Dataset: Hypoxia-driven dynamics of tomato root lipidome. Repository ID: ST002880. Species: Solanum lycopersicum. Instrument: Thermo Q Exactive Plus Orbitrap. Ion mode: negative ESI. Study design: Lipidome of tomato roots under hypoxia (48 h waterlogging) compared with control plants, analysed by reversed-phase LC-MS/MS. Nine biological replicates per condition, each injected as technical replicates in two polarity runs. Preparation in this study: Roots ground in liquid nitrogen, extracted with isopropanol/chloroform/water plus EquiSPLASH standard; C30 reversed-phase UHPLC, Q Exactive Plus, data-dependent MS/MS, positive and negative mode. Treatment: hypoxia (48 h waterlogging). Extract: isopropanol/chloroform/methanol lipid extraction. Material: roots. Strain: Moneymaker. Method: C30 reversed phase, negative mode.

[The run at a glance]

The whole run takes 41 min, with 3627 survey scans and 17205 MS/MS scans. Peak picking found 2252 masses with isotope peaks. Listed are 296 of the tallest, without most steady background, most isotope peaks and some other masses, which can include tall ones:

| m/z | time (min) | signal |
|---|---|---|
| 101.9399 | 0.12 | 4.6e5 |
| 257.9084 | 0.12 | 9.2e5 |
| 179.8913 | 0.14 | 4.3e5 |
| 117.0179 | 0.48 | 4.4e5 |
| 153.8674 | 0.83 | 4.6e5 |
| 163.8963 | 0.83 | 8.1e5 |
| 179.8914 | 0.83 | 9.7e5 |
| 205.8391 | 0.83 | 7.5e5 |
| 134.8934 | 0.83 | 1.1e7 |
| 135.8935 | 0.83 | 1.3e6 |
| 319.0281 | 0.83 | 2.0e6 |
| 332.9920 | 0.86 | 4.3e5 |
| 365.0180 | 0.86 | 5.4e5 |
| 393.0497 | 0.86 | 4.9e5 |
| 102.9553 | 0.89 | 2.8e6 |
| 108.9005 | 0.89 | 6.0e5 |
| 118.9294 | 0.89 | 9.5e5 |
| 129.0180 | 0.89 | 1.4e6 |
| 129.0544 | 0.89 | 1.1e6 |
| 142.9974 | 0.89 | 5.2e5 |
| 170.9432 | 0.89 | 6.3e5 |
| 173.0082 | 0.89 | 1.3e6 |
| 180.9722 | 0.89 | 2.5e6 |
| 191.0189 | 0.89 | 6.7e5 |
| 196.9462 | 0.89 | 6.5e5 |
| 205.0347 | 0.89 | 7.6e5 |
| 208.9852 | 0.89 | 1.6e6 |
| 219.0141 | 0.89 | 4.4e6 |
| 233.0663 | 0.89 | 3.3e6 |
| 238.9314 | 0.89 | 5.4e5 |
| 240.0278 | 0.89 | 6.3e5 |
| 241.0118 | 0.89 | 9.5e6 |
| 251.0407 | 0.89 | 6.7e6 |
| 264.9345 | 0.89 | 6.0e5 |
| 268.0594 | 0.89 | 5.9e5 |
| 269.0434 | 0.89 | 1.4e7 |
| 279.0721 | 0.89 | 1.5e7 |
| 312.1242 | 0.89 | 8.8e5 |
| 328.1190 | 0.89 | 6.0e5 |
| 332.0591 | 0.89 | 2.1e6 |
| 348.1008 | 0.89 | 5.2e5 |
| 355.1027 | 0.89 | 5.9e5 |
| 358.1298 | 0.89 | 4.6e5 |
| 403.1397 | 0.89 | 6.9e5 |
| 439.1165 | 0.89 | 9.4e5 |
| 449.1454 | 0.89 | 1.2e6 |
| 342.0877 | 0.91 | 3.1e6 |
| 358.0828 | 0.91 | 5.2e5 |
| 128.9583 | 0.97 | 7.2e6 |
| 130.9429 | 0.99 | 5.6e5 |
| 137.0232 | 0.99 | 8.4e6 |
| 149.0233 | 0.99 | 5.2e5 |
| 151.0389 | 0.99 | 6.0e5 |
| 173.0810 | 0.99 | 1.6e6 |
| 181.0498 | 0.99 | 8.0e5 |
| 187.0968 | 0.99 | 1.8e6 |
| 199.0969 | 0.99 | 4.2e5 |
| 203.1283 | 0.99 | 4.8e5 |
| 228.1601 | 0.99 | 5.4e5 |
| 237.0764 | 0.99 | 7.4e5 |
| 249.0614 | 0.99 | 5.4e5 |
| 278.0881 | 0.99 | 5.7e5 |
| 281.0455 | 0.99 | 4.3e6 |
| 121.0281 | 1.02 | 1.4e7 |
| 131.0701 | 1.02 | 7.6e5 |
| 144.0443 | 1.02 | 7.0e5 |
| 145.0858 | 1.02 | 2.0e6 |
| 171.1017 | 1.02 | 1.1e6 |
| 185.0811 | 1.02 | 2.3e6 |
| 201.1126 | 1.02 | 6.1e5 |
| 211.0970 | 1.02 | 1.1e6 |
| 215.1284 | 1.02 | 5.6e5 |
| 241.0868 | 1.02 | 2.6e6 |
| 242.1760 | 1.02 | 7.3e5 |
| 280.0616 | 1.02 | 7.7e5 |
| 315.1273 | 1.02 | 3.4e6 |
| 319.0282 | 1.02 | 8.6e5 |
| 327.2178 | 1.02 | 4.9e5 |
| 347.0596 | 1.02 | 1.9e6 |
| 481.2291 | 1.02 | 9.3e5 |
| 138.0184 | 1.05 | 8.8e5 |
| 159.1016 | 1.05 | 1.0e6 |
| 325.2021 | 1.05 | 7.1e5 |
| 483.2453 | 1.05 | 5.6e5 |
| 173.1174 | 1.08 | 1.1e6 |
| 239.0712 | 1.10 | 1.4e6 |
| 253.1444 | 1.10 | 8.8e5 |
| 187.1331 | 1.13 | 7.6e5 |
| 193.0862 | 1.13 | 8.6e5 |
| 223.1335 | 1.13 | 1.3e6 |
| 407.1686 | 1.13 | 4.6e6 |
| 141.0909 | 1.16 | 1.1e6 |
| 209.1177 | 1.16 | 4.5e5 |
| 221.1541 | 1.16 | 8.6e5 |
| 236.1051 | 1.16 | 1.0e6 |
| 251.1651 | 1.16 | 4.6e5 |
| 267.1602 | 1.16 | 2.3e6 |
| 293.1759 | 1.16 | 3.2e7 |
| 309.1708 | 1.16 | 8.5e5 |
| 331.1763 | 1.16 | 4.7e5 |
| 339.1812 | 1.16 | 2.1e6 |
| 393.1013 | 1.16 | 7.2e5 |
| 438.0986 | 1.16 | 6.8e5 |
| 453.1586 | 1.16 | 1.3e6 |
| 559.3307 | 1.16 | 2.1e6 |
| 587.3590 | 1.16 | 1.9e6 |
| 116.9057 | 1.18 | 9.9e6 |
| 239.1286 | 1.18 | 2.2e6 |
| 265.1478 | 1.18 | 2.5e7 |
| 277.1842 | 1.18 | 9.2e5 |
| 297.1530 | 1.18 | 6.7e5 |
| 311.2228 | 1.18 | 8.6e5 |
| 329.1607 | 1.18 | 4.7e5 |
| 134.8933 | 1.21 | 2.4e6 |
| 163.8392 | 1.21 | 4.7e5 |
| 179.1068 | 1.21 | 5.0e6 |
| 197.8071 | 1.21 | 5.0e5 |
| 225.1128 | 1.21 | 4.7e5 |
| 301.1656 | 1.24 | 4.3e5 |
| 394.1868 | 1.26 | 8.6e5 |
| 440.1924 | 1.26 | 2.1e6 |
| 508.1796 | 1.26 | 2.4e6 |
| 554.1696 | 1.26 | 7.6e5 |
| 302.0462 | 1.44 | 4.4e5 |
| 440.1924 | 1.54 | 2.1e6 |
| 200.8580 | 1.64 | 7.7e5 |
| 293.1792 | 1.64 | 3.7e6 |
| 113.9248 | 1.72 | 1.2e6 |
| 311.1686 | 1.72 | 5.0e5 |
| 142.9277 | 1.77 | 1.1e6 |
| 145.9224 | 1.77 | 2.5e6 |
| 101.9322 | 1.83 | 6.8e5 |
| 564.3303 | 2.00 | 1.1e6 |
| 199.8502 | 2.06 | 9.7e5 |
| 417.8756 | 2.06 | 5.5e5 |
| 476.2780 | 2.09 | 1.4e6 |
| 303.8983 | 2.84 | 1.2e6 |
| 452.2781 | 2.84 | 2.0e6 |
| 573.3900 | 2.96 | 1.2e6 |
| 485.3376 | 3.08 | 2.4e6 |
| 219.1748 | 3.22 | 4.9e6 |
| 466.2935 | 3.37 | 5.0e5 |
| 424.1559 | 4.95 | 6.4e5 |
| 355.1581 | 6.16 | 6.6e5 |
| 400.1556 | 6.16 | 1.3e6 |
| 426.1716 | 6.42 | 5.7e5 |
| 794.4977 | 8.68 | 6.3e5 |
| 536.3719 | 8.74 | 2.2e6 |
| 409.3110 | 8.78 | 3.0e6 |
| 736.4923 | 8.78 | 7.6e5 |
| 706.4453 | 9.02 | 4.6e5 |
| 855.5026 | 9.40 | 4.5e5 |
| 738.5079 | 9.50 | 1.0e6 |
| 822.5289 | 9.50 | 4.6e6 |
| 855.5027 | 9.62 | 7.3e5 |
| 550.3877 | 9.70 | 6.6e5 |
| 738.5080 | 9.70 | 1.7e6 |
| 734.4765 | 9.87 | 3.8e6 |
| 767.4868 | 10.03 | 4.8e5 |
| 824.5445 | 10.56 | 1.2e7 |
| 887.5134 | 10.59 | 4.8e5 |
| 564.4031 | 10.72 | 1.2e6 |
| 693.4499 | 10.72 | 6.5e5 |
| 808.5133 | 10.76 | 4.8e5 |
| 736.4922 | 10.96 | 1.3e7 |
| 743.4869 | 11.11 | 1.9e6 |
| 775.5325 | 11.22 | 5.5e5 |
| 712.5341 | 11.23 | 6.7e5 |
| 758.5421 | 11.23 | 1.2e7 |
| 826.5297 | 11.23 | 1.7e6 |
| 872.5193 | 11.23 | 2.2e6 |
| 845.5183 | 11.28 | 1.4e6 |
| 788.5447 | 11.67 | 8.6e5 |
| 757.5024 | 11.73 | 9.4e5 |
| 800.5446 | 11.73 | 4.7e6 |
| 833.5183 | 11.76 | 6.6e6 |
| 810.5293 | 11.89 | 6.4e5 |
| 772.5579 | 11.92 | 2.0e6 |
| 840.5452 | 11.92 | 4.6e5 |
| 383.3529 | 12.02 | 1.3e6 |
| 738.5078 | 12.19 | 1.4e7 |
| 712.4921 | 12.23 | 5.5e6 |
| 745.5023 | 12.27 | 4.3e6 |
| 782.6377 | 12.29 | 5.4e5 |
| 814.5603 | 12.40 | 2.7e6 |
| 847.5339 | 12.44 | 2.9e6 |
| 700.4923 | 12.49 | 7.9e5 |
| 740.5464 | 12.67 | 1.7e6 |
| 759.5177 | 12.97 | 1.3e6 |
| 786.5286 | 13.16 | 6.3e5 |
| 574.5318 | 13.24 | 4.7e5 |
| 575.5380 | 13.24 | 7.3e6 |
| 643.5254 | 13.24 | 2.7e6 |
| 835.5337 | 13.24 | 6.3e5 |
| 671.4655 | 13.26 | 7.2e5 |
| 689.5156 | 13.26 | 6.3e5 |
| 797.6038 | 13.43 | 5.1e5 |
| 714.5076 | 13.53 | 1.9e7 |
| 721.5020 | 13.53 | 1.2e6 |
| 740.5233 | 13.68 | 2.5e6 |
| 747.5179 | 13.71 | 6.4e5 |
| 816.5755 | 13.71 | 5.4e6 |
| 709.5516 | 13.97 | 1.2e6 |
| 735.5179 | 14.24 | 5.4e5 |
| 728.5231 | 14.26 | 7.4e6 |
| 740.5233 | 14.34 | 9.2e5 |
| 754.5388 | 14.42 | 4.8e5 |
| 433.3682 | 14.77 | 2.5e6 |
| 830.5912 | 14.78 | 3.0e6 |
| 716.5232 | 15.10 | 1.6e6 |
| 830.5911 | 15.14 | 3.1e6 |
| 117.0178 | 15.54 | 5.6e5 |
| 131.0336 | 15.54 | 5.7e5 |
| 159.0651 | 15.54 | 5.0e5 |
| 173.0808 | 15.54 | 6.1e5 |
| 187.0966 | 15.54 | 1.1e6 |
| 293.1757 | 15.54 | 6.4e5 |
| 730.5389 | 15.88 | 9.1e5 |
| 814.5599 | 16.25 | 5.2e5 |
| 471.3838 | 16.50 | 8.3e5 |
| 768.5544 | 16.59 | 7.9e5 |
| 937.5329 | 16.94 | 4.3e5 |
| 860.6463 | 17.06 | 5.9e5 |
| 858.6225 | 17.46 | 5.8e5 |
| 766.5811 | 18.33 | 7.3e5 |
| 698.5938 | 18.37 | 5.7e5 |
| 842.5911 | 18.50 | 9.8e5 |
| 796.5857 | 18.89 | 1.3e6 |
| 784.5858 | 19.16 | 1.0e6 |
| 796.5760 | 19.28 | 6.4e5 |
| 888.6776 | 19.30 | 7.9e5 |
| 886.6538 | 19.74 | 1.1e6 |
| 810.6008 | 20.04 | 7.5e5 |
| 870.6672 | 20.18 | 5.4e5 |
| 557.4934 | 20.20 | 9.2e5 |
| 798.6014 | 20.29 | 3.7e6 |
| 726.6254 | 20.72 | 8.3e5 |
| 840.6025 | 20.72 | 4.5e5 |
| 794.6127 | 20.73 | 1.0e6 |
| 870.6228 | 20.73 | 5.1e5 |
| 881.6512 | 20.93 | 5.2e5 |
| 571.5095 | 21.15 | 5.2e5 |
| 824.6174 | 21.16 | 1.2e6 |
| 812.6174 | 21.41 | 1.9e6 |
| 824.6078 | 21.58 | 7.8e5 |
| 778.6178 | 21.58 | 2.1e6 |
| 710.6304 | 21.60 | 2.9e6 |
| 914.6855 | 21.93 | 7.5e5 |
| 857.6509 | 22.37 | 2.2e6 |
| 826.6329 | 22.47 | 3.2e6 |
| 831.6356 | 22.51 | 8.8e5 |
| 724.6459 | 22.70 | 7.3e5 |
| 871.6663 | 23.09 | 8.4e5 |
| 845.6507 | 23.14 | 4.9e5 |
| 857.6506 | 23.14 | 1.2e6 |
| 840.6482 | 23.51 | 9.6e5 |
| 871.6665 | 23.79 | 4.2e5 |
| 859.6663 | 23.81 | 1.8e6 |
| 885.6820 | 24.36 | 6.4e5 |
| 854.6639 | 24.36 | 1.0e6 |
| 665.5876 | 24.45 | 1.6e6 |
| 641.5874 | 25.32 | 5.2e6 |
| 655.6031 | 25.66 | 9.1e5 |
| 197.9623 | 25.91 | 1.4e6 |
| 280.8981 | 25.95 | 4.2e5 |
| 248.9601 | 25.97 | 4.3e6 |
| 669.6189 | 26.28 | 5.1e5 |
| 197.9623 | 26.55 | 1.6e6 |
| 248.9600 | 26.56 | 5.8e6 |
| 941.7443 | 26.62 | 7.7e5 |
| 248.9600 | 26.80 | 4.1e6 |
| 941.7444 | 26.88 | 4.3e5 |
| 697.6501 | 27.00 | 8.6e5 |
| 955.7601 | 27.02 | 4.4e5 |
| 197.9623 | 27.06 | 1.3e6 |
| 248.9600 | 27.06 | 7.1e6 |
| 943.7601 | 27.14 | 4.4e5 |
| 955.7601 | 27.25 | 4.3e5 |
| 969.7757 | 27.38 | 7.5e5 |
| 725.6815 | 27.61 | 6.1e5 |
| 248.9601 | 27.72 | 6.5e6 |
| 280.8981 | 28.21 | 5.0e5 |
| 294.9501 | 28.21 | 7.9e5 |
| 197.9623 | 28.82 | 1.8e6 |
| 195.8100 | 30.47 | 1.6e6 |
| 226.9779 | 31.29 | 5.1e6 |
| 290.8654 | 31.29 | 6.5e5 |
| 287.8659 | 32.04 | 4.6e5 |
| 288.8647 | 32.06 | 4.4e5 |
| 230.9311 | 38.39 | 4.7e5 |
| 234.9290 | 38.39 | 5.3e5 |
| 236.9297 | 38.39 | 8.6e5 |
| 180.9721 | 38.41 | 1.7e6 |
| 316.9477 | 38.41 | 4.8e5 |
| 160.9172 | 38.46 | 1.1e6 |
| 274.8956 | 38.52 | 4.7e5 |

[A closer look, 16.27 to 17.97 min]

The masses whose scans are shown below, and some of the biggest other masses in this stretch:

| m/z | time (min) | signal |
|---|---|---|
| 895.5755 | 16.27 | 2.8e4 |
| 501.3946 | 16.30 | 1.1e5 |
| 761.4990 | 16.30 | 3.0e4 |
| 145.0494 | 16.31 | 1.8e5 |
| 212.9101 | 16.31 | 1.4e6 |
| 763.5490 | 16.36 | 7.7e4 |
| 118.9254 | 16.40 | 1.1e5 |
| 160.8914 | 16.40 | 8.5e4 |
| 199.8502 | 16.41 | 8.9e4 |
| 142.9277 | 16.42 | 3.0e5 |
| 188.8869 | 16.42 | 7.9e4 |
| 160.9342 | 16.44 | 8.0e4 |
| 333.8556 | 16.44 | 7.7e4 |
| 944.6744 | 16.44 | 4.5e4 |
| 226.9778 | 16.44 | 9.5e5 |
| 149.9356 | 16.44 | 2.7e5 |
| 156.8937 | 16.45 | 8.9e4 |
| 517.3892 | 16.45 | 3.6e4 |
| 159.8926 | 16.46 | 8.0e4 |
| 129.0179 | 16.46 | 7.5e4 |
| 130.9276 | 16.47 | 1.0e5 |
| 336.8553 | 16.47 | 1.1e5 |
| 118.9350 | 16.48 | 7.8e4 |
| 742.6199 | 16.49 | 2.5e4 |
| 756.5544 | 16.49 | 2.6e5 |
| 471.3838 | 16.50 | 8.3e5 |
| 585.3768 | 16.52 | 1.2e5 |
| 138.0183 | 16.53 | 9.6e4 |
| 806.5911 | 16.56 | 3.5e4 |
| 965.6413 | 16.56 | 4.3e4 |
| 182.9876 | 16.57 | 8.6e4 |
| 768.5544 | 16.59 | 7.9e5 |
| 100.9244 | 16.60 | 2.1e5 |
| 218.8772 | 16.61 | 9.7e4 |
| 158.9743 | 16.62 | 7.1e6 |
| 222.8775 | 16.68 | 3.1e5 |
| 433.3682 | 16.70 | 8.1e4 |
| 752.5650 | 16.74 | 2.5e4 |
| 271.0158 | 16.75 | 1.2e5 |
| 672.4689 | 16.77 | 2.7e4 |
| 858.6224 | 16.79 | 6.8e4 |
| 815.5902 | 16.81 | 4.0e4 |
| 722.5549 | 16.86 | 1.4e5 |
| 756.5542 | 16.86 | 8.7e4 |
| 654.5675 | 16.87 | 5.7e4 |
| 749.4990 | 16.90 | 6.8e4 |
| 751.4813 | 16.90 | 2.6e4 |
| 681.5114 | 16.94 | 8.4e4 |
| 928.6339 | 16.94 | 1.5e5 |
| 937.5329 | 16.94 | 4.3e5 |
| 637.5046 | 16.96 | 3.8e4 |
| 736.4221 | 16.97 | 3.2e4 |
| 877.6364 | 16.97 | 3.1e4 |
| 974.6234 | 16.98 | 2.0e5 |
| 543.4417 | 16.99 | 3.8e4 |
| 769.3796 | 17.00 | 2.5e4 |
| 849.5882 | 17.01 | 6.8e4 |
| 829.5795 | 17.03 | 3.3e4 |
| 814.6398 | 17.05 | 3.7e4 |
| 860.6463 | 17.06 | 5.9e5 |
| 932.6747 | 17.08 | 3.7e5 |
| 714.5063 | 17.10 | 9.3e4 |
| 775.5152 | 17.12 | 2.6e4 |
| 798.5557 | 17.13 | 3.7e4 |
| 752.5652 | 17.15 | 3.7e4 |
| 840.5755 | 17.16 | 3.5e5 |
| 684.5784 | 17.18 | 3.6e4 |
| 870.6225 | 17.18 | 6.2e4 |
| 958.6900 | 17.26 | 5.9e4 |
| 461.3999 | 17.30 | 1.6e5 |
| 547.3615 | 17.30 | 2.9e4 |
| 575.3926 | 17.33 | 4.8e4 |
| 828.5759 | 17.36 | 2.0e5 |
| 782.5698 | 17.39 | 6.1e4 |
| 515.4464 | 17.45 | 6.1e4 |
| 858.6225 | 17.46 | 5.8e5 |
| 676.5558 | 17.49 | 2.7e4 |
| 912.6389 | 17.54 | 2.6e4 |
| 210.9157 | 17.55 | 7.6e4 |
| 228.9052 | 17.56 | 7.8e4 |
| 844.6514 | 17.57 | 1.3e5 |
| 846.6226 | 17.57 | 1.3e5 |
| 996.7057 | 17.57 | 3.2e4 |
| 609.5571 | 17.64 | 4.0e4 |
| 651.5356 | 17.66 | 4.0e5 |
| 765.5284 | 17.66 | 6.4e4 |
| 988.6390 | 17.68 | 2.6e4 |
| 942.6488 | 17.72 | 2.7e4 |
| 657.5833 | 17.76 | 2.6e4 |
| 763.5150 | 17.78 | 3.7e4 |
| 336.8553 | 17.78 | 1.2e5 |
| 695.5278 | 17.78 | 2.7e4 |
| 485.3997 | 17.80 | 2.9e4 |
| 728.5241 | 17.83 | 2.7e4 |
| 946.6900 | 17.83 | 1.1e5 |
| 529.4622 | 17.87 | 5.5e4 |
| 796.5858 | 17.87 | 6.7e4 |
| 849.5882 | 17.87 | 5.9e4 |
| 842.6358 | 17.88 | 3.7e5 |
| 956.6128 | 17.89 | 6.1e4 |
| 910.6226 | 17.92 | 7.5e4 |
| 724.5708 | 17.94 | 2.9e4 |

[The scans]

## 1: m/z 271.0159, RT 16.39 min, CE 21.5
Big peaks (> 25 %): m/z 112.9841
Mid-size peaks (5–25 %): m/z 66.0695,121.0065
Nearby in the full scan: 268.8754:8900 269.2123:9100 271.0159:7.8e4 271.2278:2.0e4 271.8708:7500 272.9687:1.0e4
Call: Reads as inorganic or metal-containing ion. This scan alone may not settle the call.

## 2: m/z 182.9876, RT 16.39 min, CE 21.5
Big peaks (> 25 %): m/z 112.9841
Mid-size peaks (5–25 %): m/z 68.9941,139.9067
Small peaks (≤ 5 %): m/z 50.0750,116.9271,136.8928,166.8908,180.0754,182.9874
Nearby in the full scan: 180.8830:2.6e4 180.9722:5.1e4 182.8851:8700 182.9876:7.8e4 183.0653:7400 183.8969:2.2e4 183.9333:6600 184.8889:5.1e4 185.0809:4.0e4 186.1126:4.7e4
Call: Reads as inorganic or metal-containing ion. This scan alone may not settle the call.

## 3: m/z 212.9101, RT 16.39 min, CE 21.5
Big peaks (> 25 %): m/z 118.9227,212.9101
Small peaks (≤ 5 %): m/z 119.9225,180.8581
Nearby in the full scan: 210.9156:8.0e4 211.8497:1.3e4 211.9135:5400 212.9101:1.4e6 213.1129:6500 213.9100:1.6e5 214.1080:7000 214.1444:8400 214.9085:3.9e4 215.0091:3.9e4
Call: Reads as inorganic or metal-containing ion.

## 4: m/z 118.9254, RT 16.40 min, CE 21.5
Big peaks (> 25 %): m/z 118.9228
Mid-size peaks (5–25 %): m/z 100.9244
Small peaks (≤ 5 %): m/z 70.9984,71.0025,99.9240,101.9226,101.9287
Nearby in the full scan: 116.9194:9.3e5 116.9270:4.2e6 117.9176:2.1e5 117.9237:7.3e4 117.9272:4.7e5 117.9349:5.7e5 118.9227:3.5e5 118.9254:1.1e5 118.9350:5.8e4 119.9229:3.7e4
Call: Reads as inorganic or metal-containing ion.

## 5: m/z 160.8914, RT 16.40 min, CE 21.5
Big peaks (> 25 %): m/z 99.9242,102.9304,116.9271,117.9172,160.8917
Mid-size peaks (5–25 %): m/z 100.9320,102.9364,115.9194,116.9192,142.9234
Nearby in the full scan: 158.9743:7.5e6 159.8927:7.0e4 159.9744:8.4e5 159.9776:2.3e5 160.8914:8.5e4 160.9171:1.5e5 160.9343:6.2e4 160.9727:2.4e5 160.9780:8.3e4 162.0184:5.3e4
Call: Reads as inorganic or metal-containing ion. The spectrum may be mixed.

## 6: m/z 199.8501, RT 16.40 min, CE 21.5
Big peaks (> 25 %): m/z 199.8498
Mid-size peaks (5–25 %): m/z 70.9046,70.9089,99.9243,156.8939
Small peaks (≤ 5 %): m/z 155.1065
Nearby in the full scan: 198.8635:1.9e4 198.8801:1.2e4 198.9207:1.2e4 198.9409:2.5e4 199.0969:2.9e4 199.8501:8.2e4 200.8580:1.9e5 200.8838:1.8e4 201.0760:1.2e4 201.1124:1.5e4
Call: Reads as inorganic or metal-containing ion.

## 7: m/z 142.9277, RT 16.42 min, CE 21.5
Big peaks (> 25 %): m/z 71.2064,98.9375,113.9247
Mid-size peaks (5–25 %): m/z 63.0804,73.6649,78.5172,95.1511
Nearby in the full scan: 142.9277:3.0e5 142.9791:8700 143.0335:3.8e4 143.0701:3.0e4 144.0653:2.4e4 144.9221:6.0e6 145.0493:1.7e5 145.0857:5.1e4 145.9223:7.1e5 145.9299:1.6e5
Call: Reads as inorganic or metal-containing ion. This scan alone may not settle the call.

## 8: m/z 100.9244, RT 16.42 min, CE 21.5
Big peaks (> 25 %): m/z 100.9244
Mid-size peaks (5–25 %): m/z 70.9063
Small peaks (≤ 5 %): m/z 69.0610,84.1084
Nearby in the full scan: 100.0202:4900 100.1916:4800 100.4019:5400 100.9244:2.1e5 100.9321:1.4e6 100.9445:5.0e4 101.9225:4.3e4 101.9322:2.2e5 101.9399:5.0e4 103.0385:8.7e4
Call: Reads as inorganic or metal-containing ion. This scan alone may not settle the call. The spectrum may be mixed.

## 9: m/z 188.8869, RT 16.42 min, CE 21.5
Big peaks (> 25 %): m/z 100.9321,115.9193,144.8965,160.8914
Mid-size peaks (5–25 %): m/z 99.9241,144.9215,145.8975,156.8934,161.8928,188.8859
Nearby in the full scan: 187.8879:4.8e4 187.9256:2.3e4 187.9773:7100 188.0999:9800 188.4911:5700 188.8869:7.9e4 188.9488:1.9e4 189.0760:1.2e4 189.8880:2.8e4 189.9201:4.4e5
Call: Reads as inorganic or metal-containing ion.

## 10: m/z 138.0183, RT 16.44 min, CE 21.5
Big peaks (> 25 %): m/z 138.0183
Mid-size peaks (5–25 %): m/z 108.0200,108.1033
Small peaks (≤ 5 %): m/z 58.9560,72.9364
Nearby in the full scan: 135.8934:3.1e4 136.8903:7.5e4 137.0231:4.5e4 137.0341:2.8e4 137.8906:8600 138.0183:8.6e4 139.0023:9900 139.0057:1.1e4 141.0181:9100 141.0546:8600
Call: Reads as inorganic or metal-containing ion. This scan alone may not settle the call.

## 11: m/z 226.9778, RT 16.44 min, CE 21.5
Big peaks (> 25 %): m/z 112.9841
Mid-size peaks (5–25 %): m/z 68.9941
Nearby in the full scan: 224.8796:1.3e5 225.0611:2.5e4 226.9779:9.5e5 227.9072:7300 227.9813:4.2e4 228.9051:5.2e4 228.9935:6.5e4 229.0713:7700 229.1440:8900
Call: Reads as inorganic or metal-containing ion. This scan alone may not settle the call.

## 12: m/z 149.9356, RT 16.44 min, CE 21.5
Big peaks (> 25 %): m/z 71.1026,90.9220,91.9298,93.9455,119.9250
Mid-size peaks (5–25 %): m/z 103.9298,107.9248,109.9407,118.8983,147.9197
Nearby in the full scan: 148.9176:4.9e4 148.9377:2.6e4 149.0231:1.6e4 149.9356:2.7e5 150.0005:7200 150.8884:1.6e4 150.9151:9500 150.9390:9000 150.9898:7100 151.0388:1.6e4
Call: Reads as inorganic or metal-containing ion.

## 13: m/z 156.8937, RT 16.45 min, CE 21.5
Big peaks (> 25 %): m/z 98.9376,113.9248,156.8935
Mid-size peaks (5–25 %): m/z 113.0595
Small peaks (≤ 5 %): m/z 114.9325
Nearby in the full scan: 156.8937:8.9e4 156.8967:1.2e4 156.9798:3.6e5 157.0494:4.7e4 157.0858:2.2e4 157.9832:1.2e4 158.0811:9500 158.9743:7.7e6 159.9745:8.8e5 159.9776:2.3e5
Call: Reads as inorganic or metal-containing ion. The spectrum may be mixed.

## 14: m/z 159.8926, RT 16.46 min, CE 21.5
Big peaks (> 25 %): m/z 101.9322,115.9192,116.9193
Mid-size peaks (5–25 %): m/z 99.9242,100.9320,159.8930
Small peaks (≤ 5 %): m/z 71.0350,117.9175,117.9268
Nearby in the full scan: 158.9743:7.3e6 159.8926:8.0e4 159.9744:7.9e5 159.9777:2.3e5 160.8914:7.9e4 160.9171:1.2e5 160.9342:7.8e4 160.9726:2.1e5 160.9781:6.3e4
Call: Reads as inorganic or metal-containing ion. The spectrum may be mixed.

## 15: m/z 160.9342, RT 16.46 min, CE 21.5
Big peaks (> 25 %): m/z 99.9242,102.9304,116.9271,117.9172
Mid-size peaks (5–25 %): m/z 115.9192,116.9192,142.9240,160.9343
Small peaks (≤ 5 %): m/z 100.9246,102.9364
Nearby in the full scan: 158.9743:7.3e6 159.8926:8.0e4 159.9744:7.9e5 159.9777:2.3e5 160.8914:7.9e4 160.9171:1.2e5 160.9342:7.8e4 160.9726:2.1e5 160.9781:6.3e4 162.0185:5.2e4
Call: Reads as inorganic or metal-containing ion. The spectrum may be mixed.

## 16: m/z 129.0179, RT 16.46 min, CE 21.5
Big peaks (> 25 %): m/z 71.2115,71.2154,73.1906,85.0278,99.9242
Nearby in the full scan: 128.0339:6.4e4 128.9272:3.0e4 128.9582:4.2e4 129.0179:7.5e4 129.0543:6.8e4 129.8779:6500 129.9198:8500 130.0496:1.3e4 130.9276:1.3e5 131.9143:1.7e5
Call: Reads as inorganic or metal-containing ion. This scan alone may not settle the call. The spectrum may be mixed.

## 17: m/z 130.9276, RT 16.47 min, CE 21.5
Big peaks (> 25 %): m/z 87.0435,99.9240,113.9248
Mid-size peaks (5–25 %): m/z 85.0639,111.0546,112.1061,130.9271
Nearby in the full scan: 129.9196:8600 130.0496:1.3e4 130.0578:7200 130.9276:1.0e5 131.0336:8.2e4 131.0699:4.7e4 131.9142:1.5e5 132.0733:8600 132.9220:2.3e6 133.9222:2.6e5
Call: Reads as inorganic or metal-containing ion. The spectrum may be mixed.

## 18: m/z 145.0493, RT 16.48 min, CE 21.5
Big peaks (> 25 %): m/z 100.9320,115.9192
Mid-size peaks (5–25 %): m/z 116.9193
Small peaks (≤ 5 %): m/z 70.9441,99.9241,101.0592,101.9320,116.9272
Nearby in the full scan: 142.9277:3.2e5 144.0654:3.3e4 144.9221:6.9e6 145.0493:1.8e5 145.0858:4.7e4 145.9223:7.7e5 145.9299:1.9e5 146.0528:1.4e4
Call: Reads as inorganic or metal-containing ion. The spectrum may be mixed.

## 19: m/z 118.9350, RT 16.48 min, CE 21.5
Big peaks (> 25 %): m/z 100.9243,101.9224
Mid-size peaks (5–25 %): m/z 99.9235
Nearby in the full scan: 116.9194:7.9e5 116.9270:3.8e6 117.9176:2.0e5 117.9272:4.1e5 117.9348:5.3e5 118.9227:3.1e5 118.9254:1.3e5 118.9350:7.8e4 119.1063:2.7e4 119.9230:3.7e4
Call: Reads as inorganic or metal-containing ion. This scan alone may not settle the call. The spectrum may be mixed.

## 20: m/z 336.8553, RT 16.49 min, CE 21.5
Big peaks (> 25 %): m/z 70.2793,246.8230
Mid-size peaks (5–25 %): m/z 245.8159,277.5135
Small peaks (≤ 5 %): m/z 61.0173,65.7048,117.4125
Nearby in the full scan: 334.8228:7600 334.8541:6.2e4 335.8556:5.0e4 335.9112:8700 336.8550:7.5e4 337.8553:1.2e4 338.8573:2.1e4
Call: Reads as inorganic or metal-containing ion. This scan alone may not settle the call.

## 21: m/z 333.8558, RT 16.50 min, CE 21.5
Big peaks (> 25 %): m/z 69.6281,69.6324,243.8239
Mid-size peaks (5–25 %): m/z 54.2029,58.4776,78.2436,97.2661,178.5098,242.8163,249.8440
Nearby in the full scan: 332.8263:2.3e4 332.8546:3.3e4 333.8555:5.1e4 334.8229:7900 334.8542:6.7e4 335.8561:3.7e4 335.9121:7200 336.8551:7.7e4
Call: Reads as inorganic or metal-containing ion. This scan alone may not settle the call.

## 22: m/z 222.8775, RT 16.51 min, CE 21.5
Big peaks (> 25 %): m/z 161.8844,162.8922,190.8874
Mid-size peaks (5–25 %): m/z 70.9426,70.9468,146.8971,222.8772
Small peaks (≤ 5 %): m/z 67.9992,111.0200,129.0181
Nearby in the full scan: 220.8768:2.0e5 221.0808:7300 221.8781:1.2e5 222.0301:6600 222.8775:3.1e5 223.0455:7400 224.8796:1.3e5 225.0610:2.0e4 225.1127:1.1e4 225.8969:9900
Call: Reads as inorganic or metal-containing ion.

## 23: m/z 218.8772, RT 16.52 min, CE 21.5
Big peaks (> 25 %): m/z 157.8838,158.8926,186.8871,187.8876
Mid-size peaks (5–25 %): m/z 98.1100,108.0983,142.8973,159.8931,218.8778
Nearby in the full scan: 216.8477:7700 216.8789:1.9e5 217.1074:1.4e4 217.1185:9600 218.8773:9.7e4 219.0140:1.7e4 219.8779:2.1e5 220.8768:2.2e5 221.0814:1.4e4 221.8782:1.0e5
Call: Reads as inorganic or metal-containing ion.

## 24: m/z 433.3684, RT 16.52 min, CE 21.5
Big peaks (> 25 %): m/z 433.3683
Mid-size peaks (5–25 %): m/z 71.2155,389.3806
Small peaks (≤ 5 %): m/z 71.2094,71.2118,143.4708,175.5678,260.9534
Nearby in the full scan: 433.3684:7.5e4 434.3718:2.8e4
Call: Ion formula C28H49O3-; adduct and structure open. This scan alone may not settle the call.

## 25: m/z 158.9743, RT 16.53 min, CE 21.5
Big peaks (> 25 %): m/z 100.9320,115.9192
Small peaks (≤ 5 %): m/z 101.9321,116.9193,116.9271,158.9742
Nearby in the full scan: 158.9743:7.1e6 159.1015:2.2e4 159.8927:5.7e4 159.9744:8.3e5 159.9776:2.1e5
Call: Reads as inorganic or metal-containing ion.

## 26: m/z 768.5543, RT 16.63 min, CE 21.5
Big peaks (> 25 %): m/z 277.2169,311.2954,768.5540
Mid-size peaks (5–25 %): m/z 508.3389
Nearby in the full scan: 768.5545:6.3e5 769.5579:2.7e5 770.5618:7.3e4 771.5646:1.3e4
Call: Assigned ions: 508.3389 C25H51NO7P-, 311.2954 C20H39O2-, 277.2169 C18H29O2-. Lipid: PE 18:3_20:0 (C43H80NO8P, [M-H]-).

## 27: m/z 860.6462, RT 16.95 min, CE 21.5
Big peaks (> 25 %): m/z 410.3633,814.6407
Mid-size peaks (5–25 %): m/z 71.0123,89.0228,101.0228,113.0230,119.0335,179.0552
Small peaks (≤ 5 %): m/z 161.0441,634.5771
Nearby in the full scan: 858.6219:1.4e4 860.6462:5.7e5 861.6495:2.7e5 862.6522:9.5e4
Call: Assigned ions: 814.6407 C46H88NO10-, 634.5771 C40H76NO4-, 410.3633 C25H48NO3-, 179.0552 C6H11O6-. Ion formula C47H90NO12-; adduct and structure open. Likely class: Sphingolipids.

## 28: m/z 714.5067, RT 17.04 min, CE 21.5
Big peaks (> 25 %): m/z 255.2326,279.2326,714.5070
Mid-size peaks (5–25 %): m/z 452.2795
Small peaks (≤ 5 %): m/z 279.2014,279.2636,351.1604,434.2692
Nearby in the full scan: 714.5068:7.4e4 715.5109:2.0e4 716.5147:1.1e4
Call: Assigned product ions: 279.2326 C18H31O2-, 255.2326 C16H31O2-. Ion C39H73NO8P-, likely [M-H]- of C39H74NO8P; structure open.

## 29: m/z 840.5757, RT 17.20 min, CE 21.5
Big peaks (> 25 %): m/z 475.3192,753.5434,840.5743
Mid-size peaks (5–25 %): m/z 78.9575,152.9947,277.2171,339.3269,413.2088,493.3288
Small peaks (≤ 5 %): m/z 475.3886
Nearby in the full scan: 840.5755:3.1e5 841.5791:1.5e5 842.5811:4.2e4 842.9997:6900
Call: Fragments: 753.5434 C43H78O8P-, 493.3288 C25H50O7P-, 475.3192 C25H48O6P-, 413.2088 C21H34O6P-, 339.3269 C22H43O2-, 277.2171 C18H29O2-. Ion C46H83NO10P-, likely [M-H]- of C46H84NO10P; structure open. Likely class: Glycerophospholipids.

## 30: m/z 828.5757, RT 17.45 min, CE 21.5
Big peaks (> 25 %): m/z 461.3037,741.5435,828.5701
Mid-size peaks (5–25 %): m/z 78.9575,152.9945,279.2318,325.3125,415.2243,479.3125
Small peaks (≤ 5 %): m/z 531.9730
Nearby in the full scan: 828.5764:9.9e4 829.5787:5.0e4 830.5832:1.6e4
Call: Assigned product ions: 741.5435 C42H78O8P-, 461.3037 C24H46O6P-, 415.2243 C21H36O6P-. Ion formula C45H83NO10P-; adduct and structure open. Likely class: Glycerophospholipids.

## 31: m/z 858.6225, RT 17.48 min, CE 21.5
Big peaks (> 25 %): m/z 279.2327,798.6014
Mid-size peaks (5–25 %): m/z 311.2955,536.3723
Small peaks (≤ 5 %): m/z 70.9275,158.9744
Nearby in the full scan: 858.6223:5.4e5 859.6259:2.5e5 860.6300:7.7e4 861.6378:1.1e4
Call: Assigned product ions: 798.6014 C45H85NO8P-, 311.2955 C20H39O2-, 279.2327 C18H31O2-. phosphatidylcholine; PC 18:2_20:0; C46H88NO8P; [M+HCOO]-.

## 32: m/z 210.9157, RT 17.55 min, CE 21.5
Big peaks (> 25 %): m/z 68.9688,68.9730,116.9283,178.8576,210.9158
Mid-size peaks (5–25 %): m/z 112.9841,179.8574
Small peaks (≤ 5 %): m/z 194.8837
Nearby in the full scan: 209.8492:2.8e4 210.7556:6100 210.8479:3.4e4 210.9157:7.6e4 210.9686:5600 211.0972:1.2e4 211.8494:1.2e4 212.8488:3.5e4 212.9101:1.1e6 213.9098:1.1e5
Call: Reads as inorganic or metal-containing ion.

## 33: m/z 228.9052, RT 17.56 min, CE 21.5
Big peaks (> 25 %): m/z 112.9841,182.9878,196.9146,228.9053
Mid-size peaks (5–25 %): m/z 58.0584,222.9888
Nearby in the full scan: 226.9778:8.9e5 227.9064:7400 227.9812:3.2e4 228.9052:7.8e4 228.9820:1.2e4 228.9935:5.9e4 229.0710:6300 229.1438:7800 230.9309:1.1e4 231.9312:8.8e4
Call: Reads as inorganic or metal-containing ion. The spectrum may be mixed.

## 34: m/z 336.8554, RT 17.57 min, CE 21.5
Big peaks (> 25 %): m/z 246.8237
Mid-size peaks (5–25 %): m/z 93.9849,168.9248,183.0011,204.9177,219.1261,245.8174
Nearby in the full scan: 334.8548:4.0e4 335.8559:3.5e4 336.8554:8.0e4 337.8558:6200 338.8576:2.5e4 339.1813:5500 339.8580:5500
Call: Reads as inorganic or metal-containing ion. This scan alone may not settle the call.

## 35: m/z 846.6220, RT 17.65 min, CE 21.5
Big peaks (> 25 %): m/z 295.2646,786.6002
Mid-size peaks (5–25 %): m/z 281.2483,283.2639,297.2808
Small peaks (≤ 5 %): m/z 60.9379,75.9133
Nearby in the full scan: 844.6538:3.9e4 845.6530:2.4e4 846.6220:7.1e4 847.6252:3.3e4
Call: Fragments are those of a phosphatidylcholine. Mass fits PC 37:1, C45H88NO8P, as [M+HCOO]-.

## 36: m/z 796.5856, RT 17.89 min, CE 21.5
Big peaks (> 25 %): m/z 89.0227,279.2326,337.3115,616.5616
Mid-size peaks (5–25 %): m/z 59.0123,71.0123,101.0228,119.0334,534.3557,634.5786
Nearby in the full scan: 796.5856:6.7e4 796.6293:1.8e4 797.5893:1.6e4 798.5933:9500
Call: Fragment formulas: 337.3115 C22H41O2-, 279.2326 C18H31O2-. Ion C45H83NO8P-, likely [M-H]- of C45H84NO8P; structure open. Likely class: Glycerophospholipids.

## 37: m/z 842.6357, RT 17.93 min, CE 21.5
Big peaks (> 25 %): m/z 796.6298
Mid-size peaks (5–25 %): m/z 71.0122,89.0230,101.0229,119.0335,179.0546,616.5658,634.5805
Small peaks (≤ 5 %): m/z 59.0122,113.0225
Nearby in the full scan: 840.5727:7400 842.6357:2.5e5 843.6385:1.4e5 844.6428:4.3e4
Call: Fragment formulas: 796.6298 C46H86NO9-, 616.5658 C40H74NO3-. Ion formula C47H88NO11-; adduct and structure open.

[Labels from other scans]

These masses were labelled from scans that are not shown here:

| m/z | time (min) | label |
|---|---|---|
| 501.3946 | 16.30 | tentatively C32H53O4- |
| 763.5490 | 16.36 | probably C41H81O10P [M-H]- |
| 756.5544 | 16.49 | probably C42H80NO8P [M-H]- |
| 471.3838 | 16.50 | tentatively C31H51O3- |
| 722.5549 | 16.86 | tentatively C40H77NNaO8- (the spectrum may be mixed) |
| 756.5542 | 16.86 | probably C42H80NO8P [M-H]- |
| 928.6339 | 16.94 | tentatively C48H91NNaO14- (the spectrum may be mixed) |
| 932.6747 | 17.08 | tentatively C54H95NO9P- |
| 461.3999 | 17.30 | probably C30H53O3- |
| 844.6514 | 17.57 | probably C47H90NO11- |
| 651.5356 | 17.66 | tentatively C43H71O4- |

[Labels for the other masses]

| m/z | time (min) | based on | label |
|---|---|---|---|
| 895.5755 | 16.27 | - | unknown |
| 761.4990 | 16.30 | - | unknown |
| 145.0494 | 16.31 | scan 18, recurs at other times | probably an inorganic or metal-containing ion (perhaps background, or a peak's tail) |
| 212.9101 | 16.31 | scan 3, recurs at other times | probably an inorganic or metal-containing ion (perhaps background, or a peak's tail) |
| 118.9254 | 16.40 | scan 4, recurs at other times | probably an inorganic or metal-containing ion (perhaps background, or a peak's tail) |
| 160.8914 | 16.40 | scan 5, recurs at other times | probably an inorganic or metal-containing ion (perhaps background, or a peak's tail) |
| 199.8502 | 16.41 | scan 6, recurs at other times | probably an inorganic or metal-containing ion (perhaps background, or a peak's tail) |
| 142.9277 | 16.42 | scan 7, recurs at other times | probably an inorganic or metal-containing ion (perhaps background, or a peak's tail) |
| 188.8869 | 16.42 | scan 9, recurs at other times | probably an inorganic or metal-containing ion (perhaps background, or a peak's tail) |
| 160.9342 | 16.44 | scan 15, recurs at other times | probably an inorganic or metal-containing ion (perhaps background, or a peak's tail) |
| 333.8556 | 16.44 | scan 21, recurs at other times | probably an inorganic or metal-containing ion (perhaps background, or a peak's tail) |
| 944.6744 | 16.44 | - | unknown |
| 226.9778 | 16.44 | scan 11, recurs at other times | probably an inorganic or metal-containing ion (perhaps background, or a peak's tail) |
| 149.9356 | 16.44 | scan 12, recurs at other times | probably an inorganic or metal-containing ion (perhaps background, or a peak's tail) |
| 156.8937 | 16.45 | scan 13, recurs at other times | probably an inorganic or metal-containing ion (perhaps background, or a peak's tail) |
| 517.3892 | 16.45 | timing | probably [M+HCOO]- of the molecule that gives 471.3838 (tentatively C31H52O3) |
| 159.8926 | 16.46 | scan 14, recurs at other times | probably an inorganic or metal-containing ion (perhaps background, or a peak's tail) |
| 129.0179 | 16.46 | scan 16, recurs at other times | probably an inorganic or metal-containing ion (perhaps background, or a peak's tail) |
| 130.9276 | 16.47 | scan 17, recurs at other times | probably an inorganic or metal-containing ion (perhaps background, or a peak's tail) |
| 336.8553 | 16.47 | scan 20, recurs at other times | probably an inorganic or metal-containing ion (perhaps background, or a peak's tail) |
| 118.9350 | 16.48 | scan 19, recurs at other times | probably an inorganic or metal-containing ion (perhaps background, or a peak's tail) |
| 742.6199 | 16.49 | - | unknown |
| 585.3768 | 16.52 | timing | probably [M+CF3COO]- of the molecule that gives 471.3838 (tentatively C31H52O3) |
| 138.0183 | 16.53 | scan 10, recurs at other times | probably an inorganic or metal-containing ion (perhaps background, or a peak's tail) |
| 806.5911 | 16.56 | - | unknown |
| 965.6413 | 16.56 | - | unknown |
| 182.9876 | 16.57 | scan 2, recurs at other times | probably an inorganic or metal-containing ion (perhaps background, or a peak's tail) |
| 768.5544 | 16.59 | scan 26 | PE 18:3_20:0, C43H80NO8P [M-H]- |
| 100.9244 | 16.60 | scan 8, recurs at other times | probably an inorganic or metal-containing ion (perhaps background, or a peak's tail) |
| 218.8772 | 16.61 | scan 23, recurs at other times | probably an inorganic or metal-containing ion (perhaps background, or a peak's tail) |
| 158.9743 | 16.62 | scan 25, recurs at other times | probably an inorganic or metal-containing ion (perhaps background, or a peak's tail) |
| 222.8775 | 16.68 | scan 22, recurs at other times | probably an inorganic or metal-containing ion (perhaps background, or a peak's tail) |
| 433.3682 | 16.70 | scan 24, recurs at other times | probably C28H49O3- (perhaps background, or a peak's tail) |
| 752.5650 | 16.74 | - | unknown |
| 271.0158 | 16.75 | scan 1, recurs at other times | probably an inorganic or metal-containing ion (perhaps background, or a peak's tail) |
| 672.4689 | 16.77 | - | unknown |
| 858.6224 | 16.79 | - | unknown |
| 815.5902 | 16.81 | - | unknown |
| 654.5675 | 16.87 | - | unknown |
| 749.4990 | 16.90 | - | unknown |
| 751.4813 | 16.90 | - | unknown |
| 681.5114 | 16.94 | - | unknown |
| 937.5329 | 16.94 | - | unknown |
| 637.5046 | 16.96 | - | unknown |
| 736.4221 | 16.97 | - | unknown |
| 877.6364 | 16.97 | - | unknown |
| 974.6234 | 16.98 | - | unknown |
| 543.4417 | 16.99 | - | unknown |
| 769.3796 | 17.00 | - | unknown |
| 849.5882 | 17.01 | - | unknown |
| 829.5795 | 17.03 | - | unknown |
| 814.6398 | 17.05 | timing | probably an in-source fragment of the molecule that gives 860.6463 (C47H90NO12-) |
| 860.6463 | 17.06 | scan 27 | C47H90NO12- |
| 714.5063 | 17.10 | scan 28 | probably C39H74NO8P [M-H]- |
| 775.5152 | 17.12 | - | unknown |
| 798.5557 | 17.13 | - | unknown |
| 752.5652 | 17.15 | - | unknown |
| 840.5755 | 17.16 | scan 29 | probably C46H84NO10P [M-H]- |
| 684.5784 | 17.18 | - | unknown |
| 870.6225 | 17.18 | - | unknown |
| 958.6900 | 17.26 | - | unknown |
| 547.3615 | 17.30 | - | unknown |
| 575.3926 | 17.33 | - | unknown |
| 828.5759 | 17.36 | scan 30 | C45H83NO10P- |
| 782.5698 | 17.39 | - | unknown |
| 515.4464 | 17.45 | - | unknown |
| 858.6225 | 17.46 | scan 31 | PC 18:2_20:0, C46H88NO8P [M+HCOO]- |
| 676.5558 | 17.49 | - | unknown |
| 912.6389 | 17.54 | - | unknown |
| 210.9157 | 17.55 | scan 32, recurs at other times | probably an inorganic or metal-containing ion (perhaps background, or a peak's tail) |
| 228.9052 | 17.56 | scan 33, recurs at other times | probably an inorganic or metal-containing ion (perhaps background, or a peak's tail) |
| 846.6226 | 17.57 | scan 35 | PC 37:1, C45H88NO8P [M+HCOO]- |
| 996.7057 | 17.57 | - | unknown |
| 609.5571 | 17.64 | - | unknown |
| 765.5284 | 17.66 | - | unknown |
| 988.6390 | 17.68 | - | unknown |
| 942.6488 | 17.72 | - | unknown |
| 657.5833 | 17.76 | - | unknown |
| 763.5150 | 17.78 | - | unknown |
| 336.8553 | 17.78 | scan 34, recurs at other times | probably an inorganic or metal-containing ion (perhaps background, or a peak's tail) |
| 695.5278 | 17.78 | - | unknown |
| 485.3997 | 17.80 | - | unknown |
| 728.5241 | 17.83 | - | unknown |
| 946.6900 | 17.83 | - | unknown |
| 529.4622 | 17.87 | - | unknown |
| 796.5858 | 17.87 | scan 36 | probably C45H84NO8P [M-H]- |
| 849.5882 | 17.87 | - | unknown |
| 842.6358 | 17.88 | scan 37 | C47H88NO11- |
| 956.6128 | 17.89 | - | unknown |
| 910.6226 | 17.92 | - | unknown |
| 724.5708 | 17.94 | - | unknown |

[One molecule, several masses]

- At 16.50 min, 3 masses probably come from one molecule, C31H52O3: 471.3838 [M-H]-, 517.3892 [M+HCOO]- and 585.3768 [M+CF3COO]-.